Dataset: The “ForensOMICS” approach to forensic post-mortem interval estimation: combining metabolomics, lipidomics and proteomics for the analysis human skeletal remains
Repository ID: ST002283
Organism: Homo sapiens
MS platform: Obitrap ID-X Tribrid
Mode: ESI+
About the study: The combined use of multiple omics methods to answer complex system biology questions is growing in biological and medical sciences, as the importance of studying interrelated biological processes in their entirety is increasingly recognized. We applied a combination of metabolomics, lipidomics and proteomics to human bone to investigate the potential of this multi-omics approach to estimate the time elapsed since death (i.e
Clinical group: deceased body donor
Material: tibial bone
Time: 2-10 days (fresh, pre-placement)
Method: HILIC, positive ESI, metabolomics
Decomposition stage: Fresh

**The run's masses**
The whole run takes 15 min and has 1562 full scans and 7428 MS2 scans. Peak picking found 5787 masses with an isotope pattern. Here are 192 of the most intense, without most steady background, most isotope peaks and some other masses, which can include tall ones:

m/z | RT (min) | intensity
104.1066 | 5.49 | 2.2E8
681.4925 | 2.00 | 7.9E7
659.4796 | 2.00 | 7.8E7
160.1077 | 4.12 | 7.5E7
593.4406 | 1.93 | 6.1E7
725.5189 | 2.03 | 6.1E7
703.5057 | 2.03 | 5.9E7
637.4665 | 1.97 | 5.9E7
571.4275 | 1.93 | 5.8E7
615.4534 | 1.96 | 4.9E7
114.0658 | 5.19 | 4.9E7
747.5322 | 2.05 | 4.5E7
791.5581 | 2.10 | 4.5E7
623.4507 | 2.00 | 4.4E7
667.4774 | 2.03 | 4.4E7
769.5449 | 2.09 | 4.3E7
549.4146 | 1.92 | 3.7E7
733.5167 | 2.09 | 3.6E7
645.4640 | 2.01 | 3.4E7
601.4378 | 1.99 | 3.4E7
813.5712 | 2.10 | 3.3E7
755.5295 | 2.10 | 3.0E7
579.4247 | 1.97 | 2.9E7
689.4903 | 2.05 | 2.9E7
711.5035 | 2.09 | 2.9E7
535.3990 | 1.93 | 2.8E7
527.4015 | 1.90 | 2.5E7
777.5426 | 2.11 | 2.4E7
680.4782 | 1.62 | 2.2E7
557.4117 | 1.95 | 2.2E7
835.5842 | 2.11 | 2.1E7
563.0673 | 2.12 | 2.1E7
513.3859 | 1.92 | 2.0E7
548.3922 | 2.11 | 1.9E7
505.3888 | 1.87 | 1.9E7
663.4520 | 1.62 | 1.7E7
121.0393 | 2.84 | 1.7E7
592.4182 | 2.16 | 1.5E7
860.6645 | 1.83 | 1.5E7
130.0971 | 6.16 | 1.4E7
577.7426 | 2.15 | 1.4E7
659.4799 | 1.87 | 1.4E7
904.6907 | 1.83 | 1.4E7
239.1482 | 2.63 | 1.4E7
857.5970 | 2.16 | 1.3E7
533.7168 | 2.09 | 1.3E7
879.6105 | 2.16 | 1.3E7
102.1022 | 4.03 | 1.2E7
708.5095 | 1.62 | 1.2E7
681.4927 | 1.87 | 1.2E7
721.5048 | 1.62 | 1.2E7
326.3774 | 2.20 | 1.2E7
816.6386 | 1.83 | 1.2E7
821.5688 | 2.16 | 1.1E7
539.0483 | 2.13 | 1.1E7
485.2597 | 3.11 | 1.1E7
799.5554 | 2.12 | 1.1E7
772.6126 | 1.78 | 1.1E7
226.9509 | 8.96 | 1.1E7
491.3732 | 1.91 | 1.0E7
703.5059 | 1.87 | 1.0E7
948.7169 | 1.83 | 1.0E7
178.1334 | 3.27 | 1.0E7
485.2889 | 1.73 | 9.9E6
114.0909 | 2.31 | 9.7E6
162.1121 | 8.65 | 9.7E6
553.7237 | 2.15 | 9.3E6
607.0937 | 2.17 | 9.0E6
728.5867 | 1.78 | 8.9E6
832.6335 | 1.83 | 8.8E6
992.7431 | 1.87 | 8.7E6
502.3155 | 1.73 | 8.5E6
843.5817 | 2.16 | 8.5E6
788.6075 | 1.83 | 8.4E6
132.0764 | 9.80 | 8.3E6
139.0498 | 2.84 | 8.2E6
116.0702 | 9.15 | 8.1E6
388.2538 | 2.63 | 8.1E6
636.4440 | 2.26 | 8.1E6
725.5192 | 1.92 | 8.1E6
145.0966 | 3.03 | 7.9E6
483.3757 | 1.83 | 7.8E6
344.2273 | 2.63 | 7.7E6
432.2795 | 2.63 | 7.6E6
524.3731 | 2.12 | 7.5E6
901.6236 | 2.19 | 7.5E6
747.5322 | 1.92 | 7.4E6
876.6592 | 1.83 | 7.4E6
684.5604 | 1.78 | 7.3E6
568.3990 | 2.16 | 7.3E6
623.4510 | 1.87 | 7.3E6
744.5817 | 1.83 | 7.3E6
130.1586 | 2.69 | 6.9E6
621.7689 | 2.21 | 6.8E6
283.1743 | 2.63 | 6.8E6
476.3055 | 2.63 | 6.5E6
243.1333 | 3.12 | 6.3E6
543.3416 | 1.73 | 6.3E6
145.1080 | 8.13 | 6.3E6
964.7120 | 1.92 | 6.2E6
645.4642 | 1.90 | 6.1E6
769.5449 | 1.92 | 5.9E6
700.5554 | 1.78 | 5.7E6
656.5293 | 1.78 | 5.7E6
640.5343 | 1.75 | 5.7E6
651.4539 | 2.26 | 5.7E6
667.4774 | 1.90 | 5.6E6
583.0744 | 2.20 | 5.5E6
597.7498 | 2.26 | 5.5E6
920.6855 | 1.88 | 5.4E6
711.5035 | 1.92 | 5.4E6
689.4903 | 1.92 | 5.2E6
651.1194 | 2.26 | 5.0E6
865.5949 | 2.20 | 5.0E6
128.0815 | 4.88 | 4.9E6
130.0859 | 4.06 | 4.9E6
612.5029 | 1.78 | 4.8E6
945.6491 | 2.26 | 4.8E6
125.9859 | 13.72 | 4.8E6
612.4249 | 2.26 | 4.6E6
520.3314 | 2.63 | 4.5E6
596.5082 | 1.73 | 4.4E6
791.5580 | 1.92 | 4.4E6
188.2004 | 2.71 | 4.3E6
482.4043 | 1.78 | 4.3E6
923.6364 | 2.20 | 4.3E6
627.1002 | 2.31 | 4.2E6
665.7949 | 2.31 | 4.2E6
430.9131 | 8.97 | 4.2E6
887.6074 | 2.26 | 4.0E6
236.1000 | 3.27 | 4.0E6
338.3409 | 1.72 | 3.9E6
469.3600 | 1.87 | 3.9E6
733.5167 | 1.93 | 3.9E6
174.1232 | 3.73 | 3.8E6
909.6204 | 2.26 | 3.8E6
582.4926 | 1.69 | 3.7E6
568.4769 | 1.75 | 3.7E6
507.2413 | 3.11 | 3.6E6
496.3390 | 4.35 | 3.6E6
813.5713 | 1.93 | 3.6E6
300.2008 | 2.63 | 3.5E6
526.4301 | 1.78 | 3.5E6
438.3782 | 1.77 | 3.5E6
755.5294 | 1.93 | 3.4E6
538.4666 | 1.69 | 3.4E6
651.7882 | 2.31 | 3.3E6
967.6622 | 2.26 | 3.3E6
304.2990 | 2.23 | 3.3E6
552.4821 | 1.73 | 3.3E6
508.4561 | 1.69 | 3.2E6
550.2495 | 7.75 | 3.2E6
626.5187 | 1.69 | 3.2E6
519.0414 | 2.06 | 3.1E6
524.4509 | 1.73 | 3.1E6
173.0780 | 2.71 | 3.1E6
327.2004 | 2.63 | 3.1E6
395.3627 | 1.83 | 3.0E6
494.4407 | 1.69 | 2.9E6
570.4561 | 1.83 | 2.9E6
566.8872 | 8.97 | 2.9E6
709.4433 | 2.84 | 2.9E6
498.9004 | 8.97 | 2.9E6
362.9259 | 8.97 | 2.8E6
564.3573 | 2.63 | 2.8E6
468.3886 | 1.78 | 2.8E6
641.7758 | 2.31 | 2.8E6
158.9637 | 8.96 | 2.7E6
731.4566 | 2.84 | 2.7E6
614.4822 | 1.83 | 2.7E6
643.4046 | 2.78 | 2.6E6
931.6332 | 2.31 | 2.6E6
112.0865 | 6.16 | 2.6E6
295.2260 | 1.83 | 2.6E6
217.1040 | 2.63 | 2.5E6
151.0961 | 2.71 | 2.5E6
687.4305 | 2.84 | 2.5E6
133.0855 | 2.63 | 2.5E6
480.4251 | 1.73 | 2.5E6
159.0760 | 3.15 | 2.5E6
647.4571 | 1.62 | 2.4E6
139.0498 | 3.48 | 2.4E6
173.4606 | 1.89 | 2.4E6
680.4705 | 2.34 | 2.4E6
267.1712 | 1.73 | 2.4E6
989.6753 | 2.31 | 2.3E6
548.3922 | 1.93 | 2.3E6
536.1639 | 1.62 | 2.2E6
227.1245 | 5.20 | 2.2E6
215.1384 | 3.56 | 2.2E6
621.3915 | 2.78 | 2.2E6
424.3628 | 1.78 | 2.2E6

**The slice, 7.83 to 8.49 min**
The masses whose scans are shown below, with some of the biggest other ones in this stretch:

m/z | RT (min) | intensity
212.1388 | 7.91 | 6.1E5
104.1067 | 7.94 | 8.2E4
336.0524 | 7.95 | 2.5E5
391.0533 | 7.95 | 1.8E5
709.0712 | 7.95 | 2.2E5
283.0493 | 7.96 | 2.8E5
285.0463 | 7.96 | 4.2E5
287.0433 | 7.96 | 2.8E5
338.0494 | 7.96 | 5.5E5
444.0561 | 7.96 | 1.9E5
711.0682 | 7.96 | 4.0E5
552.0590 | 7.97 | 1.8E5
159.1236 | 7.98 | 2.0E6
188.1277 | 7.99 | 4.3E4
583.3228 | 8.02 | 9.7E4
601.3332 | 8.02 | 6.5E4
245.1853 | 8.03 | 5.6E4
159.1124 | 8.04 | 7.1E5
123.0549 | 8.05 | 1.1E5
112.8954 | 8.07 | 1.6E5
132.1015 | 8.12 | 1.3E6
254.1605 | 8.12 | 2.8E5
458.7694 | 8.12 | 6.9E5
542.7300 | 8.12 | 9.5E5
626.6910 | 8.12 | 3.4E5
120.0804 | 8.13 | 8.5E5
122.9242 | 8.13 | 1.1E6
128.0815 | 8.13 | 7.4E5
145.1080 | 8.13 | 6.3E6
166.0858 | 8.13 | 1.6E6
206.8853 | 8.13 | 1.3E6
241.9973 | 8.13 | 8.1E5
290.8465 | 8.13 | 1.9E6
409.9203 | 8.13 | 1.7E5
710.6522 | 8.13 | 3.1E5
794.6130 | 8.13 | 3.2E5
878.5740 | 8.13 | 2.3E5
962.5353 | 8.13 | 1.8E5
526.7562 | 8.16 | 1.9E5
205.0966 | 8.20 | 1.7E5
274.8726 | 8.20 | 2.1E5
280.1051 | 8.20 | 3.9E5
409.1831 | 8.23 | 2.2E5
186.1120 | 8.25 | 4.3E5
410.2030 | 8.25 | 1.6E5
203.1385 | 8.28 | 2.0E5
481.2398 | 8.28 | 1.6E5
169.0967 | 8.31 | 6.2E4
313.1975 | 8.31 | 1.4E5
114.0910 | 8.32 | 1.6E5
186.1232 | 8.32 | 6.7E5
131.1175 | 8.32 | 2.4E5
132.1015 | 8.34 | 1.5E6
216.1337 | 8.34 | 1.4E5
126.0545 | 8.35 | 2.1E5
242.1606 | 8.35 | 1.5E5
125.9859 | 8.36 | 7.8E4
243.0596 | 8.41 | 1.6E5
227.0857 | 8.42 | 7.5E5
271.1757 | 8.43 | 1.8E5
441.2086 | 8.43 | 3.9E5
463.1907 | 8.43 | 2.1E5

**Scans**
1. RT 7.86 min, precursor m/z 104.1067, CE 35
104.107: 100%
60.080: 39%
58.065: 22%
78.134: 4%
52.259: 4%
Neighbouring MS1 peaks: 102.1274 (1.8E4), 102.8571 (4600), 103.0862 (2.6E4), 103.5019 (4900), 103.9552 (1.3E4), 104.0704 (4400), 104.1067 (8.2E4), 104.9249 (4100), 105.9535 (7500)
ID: Tentatively Choline, C[N+](C)(C)CCO (C5H14NO, [M]+). (p = 0.58). Class: Organonitrogen compounds.
Possible structures for C5H14NO [M]+ (probability): Choline, C[N+](C)(C)CCO: 0.58; something else: 0.42
Assigned peaks: 104.107: precursor; 60.080: C3H10N+ (loss of C2H4O); 58.065: C3H8N+ (loss of C2H6O)

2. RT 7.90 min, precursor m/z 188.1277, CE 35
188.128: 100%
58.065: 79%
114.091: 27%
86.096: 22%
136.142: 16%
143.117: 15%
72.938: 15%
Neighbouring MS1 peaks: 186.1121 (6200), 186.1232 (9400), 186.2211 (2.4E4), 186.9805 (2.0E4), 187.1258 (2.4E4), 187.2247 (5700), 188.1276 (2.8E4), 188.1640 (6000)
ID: The ion is C9H18NO3+. (p = 0.99).
Possible structures for C9H18NO3 [M]+ (probability): (4,4-dimethylmorpholin-4-ium-2-yl) propanoate, CCC(=O)OC1C[N+](C)(C)CCO1: 0.22; something else: 0.78
Assigned peaks: 188.128: precursor; 114.091: C6H12NO+ (loss of C3H6O2); 86.096: C5H12N+ (loss of C4H6O3); 58.065: C3H8N+ (loss of C6H10O3)

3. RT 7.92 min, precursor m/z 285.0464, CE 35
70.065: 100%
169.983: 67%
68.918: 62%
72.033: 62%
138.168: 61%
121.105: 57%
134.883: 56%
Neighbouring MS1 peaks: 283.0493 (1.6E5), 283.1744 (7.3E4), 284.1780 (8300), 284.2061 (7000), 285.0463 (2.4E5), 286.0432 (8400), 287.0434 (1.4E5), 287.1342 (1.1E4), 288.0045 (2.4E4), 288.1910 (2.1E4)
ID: Ion formula probably C10H13N4O2S2+. Much of the strong signal is not assigned to this ion.

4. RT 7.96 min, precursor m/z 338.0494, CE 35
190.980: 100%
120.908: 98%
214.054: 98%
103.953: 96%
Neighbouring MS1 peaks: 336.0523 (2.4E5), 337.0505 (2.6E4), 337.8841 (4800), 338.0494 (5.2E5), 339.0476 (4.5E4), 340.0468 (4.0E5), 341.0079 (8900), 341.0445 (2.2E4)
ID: Likely inorganic or metal-containing ion. (p = 0.65)

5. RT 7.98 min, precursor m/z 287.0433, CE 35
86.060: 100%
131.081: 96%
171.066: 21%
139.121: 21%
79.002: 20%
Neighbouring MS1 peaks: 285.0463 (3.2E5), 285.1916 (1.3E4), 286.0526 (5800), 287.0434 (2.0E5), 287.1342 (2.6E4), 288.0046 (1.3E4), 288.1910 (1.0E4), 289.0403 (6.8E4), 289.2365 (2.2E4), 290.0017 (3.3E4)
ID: Formula candidates: C9H11N4O5S+, score 0.13.

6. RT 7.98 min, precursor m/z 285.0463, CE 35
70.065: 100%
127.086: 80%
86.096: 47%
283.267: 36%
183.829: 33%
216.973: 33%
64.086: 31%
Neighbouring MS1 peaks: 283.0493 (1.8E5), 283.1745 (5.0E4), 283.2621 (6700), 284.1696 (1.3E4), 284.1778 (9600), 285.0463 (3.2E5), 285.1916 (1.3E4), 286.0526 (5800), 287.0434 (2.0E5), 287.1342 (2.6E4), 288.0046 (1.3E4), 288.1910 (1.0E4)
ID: [M+H]+ of C10H12N4O2S2; probably Sulfaethidole, CCc1nnc(NS(=O)(=O)c2ccc(N)cc2)s1 or a near isomer. A better scan would help confirm this. (p = 0.77).
Possible structures for C10H12N4O2S2 [M+H]+ (probability): Sulfaethidole, CCc1nnc(NS(=O)(=O)c2ccc(N)cc2)s1: 0.35; something else: 0.65
Assigned peaks: 127.086: C6H11N2O+ (loss of C4H2N2OS2); 70.065: C4H8N+

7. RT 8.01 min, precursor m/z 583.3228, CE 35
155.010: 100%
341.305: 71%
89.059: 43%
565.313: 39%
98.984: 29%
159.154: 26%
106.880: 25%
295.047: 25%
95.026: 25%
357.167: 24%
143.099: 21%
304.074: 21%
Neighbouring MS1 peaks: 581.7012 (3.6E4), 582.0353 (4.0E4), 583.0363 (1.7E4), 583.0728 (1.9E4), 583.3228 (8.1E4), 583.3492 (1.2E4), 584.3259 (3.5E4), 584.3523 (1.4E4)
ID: Ion formula probably C27H52O11P+. A better scan would help confirm this.

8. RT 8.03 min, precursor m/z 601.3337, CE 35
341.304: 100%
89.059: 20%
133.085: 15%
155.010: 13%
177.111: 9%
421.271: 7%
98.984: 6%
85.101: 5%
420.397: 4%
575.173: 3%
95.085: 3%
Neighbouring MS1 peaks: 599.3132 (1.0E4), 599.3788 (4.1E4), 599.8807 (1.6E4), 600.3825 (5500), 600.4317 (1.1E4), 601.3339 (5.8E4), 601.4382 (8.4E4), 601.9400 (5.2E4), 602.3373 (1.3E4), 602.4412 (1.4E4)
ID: Probably LPI 18:0, C27H53O12P, as [M+H]+. (p = 0.79) The spectrum may be mixed.
Assigned peaks: 421.271: C21H42O6P+ (loss of C6H12O6); 341.304: C21H41O3+; 177.111: C8H17O4+; 155.010: C3H8O5P+; 133.085: C6H13O3+; 98.984: H4O4P+; 89.059: C4H9O2+; 85.101: C6H13+

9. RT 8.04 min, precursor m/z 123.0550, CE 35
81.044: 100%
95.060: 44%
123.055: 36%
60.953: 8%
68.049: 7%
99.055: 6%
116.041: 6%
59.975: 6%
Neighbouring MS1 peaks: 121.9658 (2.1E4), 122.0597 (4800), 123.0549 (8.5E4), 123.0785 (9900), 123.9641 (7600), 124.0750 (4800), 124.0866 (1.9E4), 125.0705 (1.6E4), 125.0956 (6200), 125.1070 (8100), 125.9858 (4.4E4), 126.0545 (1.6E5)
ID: [M+H-H2O]+ of C6H8N2O2, probably imidazole propionate, O=C(O)CCc1c[nH]cn1. (p = 0.81). Class: Azoles.
Possible structures for C6H8N2O2 [M+H-H2O]+ (probability): imidazole propionate, O=C(O)CCc1c[nH]cn1: 0.81; something else: 0.19
Assigned peaks: 123.055: precursor; 95.060: C5H7N2+ (loss of CO); 81.044: C4H5N2+ (loss of C2H2O); 68.049: C4H6N+ (loss of C2HNO)

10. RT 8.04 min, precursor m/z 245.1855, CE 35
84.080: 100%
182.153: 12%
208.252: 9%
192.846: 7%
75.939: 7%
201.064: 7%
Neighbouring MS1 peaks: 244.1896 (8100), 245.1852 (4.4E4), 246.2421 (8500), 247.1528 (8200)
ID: Tentatively 6-amino-2-(hexanoylamino)hexanoic acid, CCCCCC(=O)NC(CCCCN)C(=O)O (C12H24N2O3, [M+H]+). (p = 0.57).
Possible structures for C12H24N2O3 [M+H]+ (probability): 6-amino-2-(hexanoylamino)hexanoic acid, CCCCCC(=O)NC(CCCCN)C(=O)O: 0.57; 2-amino-6-(hexanoylamino)hexanoic acid, CCCCCC(=O)NCCCCC(N)C(=O)O: 0.05; something else: 0.38
Assigned peaks: 182.153: C11H20NO+ (loss of CH5NO2); 84.080: C5H10N+ (loss of C7H15NO3)

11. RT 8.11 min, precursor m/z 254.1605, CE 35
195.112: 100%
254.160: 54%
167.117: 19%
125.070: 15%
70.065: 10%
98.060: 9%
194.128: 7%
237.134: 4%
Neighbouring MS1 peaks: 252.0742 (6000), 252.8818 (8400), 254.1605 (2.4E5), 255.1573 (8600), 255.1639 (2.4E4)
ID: The ion is C11H20N5O2+. (p = 1.00). Class: Carboxylic acids and derivatives.
Assigned peaks: 254.160: precursor; 195.112: C10H15N2O2+ (loss of CH5N3); 194.128: C10H16N3O+ (loss of CH4N2O); 167.117: C9H15N2O+ (loss of C2H5N3O); 125.070: C6H9N2O+ (loss of C5H11N3O); 98.060: C5H8NO+ (loss of C6H12N4O); 70.065: C4H8N+ (loss of C7H12N4O2)

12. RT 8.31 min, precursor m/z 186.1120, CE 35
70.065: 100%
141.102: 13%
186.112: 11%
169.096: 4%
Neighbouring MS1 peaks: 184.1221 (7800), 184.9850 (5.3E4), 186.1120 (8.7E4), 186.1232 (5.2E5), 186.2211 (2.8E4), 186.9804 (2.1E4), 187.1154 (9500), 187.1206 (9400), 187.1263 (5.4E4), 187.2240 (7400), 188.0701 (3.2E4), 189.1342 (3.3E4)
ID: Likely formula C9H15NO3 ([M+H]+, ion C9H16NO3+). (p = 0.91).
Assigned peaks: 186.112: precursor; 70.065: C4H8N+ (loss of C5H8O3)

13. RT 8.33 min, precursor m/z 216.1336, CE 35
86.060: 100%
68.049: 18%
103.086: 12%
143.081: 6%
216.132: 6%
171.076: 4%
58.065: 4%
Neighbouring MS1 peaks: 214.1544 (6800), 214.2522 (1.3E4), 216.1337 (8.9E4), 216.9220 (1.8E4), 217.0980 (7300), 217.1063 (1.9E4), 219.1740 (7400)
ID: Likely formula C9H17N3O3 ([M+H]+, ion C9H18N3O3+). (p = 1.00). Class: Carboxylic acids and derivatives.
Possible structures for C9H17N3O3 [M+H]+ (probability): CCNC(=O)CNC(=O)C1CC(O)CN1: 0.43; CN(C)C(=O)CNC(=O)C1CC(O)CN1: 0.36; something else: 0.21
Assigned peaks: 216.132: precursor; 171.076: C7H11N2O3+ (loss of C2H7N); 143.081: C6H11N2O2+ (loss of C3H7NO); 103.086: C4H11N2O+ (loss of C5H7NO2); 86.060: C4H8NO+ (loss of C5H10N2O2); 68.049: C4H6N+ (loss of C5H12N2O3)

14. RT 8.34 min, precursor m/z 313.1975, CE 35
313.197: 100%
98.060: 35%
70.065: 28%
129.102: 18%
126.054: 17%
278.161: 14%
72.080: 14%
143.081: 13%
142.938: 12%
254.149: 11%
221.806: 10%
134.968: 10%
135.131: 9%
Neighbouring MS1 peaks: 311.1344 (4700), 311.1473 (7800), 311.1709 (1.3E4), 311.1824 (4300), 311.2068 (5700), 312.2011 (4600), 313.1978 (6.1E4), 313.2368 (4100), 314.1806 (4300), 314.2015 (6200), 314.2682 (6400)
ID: Likely formula C13H24N6O3 ([M+H]+, ion C13H25N6O3+). (p = 0.72). Class: Carboxylic acids and derivatives.
Assigned peaks: 313.197: precursor; 254.149: C12H20N3O3+ (loss of CH5N3); 143.081: C6H11N2O2+ (loss of C7H14N4O); 129.102: C6H13N2O+ (loss of C7H12N4O2); 126.054: C6H8NO2+ (loss of C7H17N5O); 98.060: C5H8NO+; 72.080: C4H10N+; 70.065: C4H8N+

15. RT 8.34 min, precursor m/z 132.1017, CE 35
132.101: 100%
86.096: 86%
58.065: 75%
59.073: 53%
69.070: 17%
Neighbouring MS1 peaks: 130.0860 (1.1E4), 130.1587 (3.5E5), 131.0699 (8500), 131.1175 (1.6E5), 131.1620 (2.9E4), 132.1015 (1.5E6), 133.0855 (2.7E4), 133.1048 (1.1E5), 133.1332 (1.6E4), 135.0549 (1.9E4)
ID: The ion is C6H14NO2+. (p = 1.00).
Assigned peaks: 132.101: precursor; 86.096: C5H12N+ (loss of CH2O2); 69.070: C5H9+ (loss of CH5NO2); 58.065: C3H8N+ (loss of C3H6O2)

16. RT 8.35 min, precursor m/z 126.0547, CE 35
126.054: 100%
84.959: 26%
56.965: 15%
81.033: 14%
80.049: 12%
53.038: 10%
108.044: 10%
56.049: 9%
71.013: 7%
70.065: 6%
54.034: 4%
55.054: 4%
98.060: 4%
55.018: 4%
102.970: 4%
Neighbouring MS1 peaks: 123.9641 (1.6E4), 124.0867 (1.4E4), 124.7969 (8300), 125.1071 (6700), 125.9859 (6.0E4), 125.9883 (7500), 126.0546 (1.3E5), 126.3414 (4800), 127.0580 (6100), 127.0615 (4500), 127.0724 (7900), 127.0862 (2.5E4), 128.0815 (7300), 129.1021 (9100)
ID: Likely formula C6H7NO2 ([M+H]+, ion C6H8NO2+). (p = 0.80).
Possible structures for C6H7NO2 [M+H]+ (probability): 7-methyl-4H-1,4-oxazepin-5-one, CC1=CC(=O)NC=CO1: 0.09; 2-methyl-4H-1,4-oxazepin-5-one, CC1=CNC(=O)C=CO1: 0.06; Cc1occc(=O)c1N (in silico): 0.04; 2-methyl-1,4-oxazepin-6-ol, CC1=CN=CC(O)=CO1: 0.03; Cc1c(N)occc1=O (in silico): 0.03; something else: 0.75
Assigned peaks: 126.054: precursor; 108.044: C6H6NO+ (loss of H2O); 98.060: C5H8NO+ (loss of CO); 81.033: C5H5O+ (loss of CH3NO); 80.049: C5H6N+ (loss of CH2O2); 71.013: C3H3O2+ (loss of C3H5N); 70.065: C4H8N+ (loss of C2O2); 56.049: C3H6N+ (loss of C3H2O2); 55.054: C4H7+ (loss of C2HNO2); 55.018: C3H3O+ (loss of C3H5NO); 54.034: C3H4N+ (loss of C3H4O2); 53.038: C4H5+ (loss of C2H3NO2)

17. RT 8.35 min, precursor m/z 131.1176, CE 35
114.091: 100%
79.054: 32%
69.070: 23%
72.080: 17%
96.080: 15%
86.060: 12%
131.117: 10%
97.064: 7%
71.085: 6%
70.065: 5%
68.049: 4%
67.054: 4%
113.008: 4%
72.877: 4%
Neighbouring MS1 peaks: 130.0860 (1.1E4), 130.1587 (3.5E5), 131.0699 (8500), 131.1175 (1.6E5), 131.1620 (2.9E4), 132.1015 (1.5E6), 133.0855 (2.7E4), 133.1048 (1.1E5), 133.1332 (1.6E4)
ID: Tentatively epsilon-aminocaproamide, NCCCCCC(N)=O (C6H14N2O, [M+H]+). (p = 0.56).
Possible structures for C6H14N2O [M+H]+ (probability): epsilon-aminocaproamide, NCCCCCC(N)=O: 0.56; something else: 0.44
Assigned peaks: 131.117: precursor; 114.091: C6H12NO+ (loss of NH3); 96.080: C6H10N+ (loss of H2O + NH3); 86.060: C4H8NO+ (loss of C2H7N); 72.080: C4H10N+ (loss of C2H5NO); 71.085: C5H11+ (loss of CH4N2O); 70.065: C4H8N+ (loss of C2H7NO); 69.070: C5H9+ (loss of CH6N2O); 68.049: C4H6N+; 67.054: C5H7+

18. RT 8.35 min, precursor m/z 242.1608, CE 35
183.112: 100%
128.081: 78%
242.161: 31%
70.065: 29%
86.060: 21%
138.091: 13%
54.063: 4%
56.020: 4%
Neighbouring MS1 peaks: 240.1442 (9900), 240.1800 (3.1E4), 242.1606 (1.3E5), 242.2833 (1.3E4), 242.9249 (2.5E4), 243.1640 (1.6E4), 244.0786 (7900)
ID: Likely formula C10H19N5O2 ([M+H]+, ion C10H20N5O2+). (p = 0.98). Class: Carboxylic acids and derivatives.
Possible structures for C10H19N5O2 [M+H]+ (probability): NC(=O)C1CCCN1C(=O)CCCN=C(N)N (in silico): 0.15; NC(N)=NCCCC(=O)NC(=O)C1CCCN1 (in silico): 0.04; NC(N)=NCCCC(=O)NC1CCCNC1=O (in silico): 0.03; something else: 0.78
Assigned peaks: 242.161: precursor; 183.112: C9H15N2O2+ (loss of CH5N3); 138.091: C8H12NO+ (loss of C2H8N4O); 128.081: C5H10N3O+ (loss of C5H10N2O); 86.060: C4H8NO+ (loss of C6H12N4O); 70.065: C4H8N+ (loss of C6H12N4O2)

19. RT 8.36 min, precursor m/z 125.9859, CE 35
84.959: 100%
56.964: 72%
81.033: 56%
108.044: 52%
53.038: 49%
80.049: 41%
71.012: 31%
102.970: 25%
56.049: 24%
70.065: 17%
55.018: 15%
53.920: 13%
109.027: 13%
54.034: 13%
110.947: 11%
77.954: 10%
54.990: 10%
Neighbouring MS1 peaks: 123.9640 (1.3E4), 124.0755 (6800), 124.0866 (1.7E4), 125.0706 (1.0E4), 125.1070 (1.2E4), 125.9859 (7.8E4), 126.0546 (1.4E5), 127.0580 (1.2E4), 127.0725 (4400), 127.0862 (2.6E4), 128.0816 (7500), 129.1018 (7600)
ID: Unassigned. The spectrum may be mixed.

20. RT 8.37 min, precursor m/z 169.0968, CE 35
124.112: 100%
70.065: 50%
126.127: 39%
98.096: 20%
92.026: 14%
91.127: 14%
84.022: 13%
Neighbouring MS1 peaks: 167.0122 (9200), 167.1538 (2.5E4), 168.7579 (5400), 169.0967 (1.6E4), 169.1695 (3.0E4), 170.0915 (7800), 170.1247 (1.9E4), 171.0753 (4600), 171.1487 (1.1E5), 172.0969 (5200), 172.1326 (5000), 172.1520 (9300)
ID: Likely formula C8H12N2O2 ([M+H]+, ion C8H13N2O2+). Much of the strong signal is not assigned to this ion. The spectrum may be mixed.

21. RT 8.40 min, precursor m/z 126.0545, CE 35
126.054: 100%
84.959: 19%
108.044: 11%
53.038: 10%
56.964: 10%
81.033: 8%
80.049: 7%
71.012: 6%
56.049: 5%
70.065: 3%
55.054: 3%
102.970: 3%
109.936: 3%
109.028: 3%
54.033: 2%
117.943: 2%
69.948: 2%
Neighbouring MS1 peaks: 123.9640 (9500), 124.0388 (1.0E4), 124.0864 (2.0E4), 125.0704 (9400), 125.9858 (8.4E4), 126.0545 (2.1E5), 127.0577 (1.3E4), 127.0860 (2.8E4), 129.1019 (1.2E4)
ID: Likely formula C6H7NO2 ([M+H]+, ion C6H8NO2+). (p = 0.79).
Possible structures for C6H7NO2 [M+H]+ (probability): 7-methyl-4H-1,4-oxazepin-5-one, CC1=CC(=O)NC=CO1: 0.09; 2-methyl-4H-1,4-oxazepin-5-one, CC1=CNC(=O)C=CO1: 0.06; Cc1occc(=O)c1N (in silico): 0.04; 2-methyl-1,4-oxazepin-6-ol, CC1=CN=CC(O)=CO1: 0.03; Cc1c(N)occc1=O (in silico): 0.03; something else: 0.75
Assigned peaks: 126.054: precursor; 109.028: C6H5O2+ (loss of NH3); 108.044: C6H6NO+ (loss of H2O); 81.033: C5H5O+ (loss of CH3NO); 80.049: C5H6N+ (loss of CH2O2); 71.012: C3H3O2+ (loss of C3H5N); 70.065: C4H8N+ (loss of C2O2); 56.049: C3H6N+ (loss of C3H2O2); 55.054: C4H7+ (loss of C2HNO2); 54.033: C3H4N+ (loss of C3H4O2); 53.038: C4H5+ (loss of C2H3NO2)

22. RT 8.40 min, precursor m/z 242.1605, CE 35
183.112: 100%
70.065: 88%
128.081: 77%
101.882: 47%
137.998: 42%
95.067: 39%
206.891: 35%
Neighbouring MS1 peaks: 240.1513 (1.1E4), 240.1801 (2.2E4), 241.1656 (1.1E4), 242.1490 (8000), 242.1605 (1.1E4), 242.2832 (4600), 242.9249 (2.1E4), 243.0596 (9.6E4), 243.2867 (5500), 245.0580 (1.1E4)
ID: Likely formula C10H19N5O2 ([M+H]+, ion C10H20N5O2+). A better scan would help confirm this. (p = 0.91) The spectrum may be mixed.
Possible structures for C10H19N5O2 [M+H]+ (probability): NC(=O)C1CCCN1C(=O)CCCN=C(N)N (in silico): 0.14; NC(N)=NCCCC(=O)NC(=O)C1CCCN1 (in silico): 0.04; something else: 0.82
Assigned peaks: 183.112: C9H15N2O2+ (loss of CH5N3); 128.081: C5H10N3O+ (loss of C5H10N2O); 70.065: C4H8N+ (loss of C6H12N4O2)

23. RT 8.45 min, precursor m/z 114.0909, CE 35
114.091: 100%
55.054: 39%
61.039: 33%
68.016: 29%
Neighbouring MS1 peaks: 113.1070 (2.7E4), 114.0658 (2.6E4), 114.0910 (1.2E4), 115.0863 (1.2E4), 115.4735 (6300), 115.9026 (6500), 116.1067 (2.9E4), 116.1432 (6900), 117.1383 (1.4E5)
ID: Comes out with scan 17, and together they fit one molecule, C6H14N2O, as [M+H]+ there and [M+H-NH3]+ here. That would make the ion C6H12NO+.

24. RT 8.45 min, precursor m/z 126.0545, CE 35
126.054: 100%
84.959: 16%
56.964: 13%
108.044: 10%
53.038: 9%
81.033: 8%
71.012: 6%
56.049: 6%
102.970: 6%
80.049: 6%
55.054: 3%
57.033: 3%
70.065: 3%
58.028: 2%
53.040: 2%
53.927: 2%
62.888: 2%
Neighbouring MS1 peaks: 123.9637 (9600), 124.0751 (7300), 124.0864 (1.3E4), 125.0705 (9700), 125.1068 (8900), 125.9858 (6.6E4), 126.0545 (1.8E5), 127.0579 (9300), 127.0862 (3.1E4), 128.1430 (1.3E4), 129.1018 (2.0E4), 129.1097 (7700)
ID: Likely formula C6H7NO2 ([M+H]+, ion C6H8NO2+). (p = 0.79).
Possible structures for C6H7NO2 [M+H]+ (probability): 7-methyl-4H-1,4-oxazepin-5-one, CC1=CC(=O)NC=CO1: 0.09; 2-methyl-4H-1,4-oxazepin-5-one, CC1=CNC(=O)C=CO1: 0.06; Cc1occc(=O)c1N (in silico): 0.04; 2-methyl-1,4-oxazepin-6-ol, CC1=CN=CC(O)=CO1: 0.03; Cc1c(N)occc1=O (in silico): 0.03; something else: 0.75
Assigned peaks: 126.054: precursor; 108.044: C6H6NO+ (loss of H2O); 81.033: C5H5O+ (loss of CH3NO); 80.049: C5H6N+ (loss of CH2O2); 71.012: C3H3O2+ (loss of C3H5N); 70.065: C4H8N+ (loss of C2O2); 58.028: C2H4NO+ (loss of C4H4O); 57.033: C3H5O+ (loss of C3H3NO); 56.049: C3H6N+ (loss of C3H2O2); 55.054: C4H7+ (loss of C2HNO2); 53.038: C4H5+ (loss of C2H3NO2)

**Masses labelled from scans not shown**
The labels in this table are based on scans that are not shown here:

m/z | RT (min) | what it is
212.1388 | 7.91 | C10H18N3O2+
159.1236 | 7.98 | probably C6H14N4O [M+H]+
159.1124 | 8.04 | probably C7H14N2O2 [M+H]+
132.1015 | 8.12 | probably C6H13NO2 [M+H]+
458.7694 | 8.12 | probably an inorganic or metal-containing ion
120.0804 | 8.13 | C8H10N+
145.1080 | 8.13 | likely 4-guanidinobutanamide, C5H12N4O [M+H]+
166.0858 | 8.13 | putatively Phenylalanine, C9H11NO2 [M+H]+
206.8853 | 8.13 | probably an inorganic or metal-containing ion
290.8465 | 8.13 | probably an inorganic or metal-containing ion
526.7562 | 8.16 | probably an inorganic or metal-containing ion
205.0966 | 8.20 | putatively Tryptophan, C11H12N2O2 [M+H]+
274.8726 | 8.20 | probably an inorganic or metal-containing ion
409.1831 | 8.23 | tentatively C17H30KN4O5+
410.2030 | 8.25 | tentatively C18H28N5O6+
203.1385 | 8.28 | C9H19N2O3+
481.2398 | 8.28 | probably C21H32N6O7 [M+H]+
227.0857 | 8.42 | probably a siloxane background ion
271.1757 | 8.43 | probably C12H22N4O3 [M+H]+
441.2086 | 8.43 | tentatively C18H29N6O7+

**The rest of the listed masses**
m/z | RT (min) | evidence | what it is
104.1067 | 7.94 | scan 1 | tentatively Choline, C5H14NO [M]+
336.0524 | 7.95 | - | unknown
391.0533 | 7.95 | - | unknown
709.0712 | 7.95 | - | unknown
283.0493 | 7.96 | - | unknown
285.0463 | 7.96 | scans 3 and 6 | likely Sulfaethidole or an isomer, C10H12N4O2S2 [M+H]+, often an added standard
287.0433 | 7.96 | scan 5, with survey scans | probably an isotope peak of 285.0463
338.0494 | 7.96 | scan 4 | probably an inorganic or metal-containing ion
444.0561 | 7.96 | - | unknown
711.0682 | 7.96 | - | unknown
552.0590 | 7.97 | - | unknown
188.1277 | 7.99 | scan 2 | C9H18NO3+
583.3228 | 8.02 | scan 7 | tentatively C27H52O11P+
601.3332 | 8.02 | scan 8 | likely LPI 18:0, C27H53O12P [M+H]+ (the spectrum may be mixed)
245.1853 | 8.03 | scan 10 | tentatively 6-amino-2-(hexanoylamino)hexanoic acid, C12H24N2O3 [M+H]+
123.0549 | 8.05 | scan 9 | likely imidazole propionate, C6H8N2O2 [M+H-H2O]+
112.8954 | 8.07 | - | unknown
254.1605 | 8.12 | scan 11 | C11H20N5O2+
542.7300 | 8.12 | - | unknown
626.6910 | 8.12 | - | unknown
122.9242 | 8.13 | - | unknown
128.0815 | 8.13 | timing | probably [M+H-NH3]+ of the molecule that gives 145.1080 (likely 4-guanidinobutanamide)
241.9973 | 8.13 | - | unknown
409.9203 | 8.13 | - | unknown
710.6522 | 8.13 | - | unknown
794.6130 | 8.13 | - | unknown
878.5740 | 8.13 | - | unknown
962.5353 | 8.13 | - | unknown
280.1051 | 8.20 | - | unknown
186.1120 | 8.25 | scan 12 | probably C9H15NO3 [M+H]+
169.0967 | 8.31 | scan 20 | probably C8H12N2O2 [M+H]+ (the spectrum may be mixed)
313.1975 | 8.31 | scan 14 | probably C13H24N6O3 [M+H]+
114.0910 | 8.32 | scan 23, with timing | probably [M+H-NH3]+ of the molecule that gives 131.1175 (tentatively epsilon-aminocaproamide)
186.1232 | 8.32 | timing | probably [M+NH4]+ of the molecule that gives 169.0967 (C8H12N2O2)
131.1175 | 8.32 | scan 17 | tentatively epsilon-aminocaproamide, C6H14N2O [M+H]+
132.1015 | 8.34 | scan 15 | C6H14NO2+
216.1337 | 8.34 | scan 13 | probably C9H17N3O3 [M+H]+
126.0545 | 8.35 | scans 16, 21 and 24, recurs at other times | probably C6H7NO2 [M+H]+ (perhaps background, or a peak's tail)
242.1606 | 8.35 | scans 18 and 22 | probably C10H19N5O2 [M+H]+
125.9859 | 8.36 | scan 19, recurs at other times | unknown (perhaps background, or a peak's tail)
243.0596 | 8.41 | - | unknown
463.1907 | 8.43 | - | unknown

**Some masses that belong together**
- At 8.13 min, 2 masses probably come from one molecule, likely 4-guanidinobutanamide (C5H12N4O): 145.1080 [M+H]+ and 128.0815 [M+H-NH3]+.
- At 8.31 min, 2 masses probably come from one molecule, C8H12N2O2: 169.0967 [M+H]+ and 186.1232 [M+NH4]+.
- At 8.32 min, 2 masses probably come from one molecule, tentatively epsilon-aminocaproamide (C6H14N2O): 131.1175 [M+H]+ and 114.0910 [M+H-NH3]+.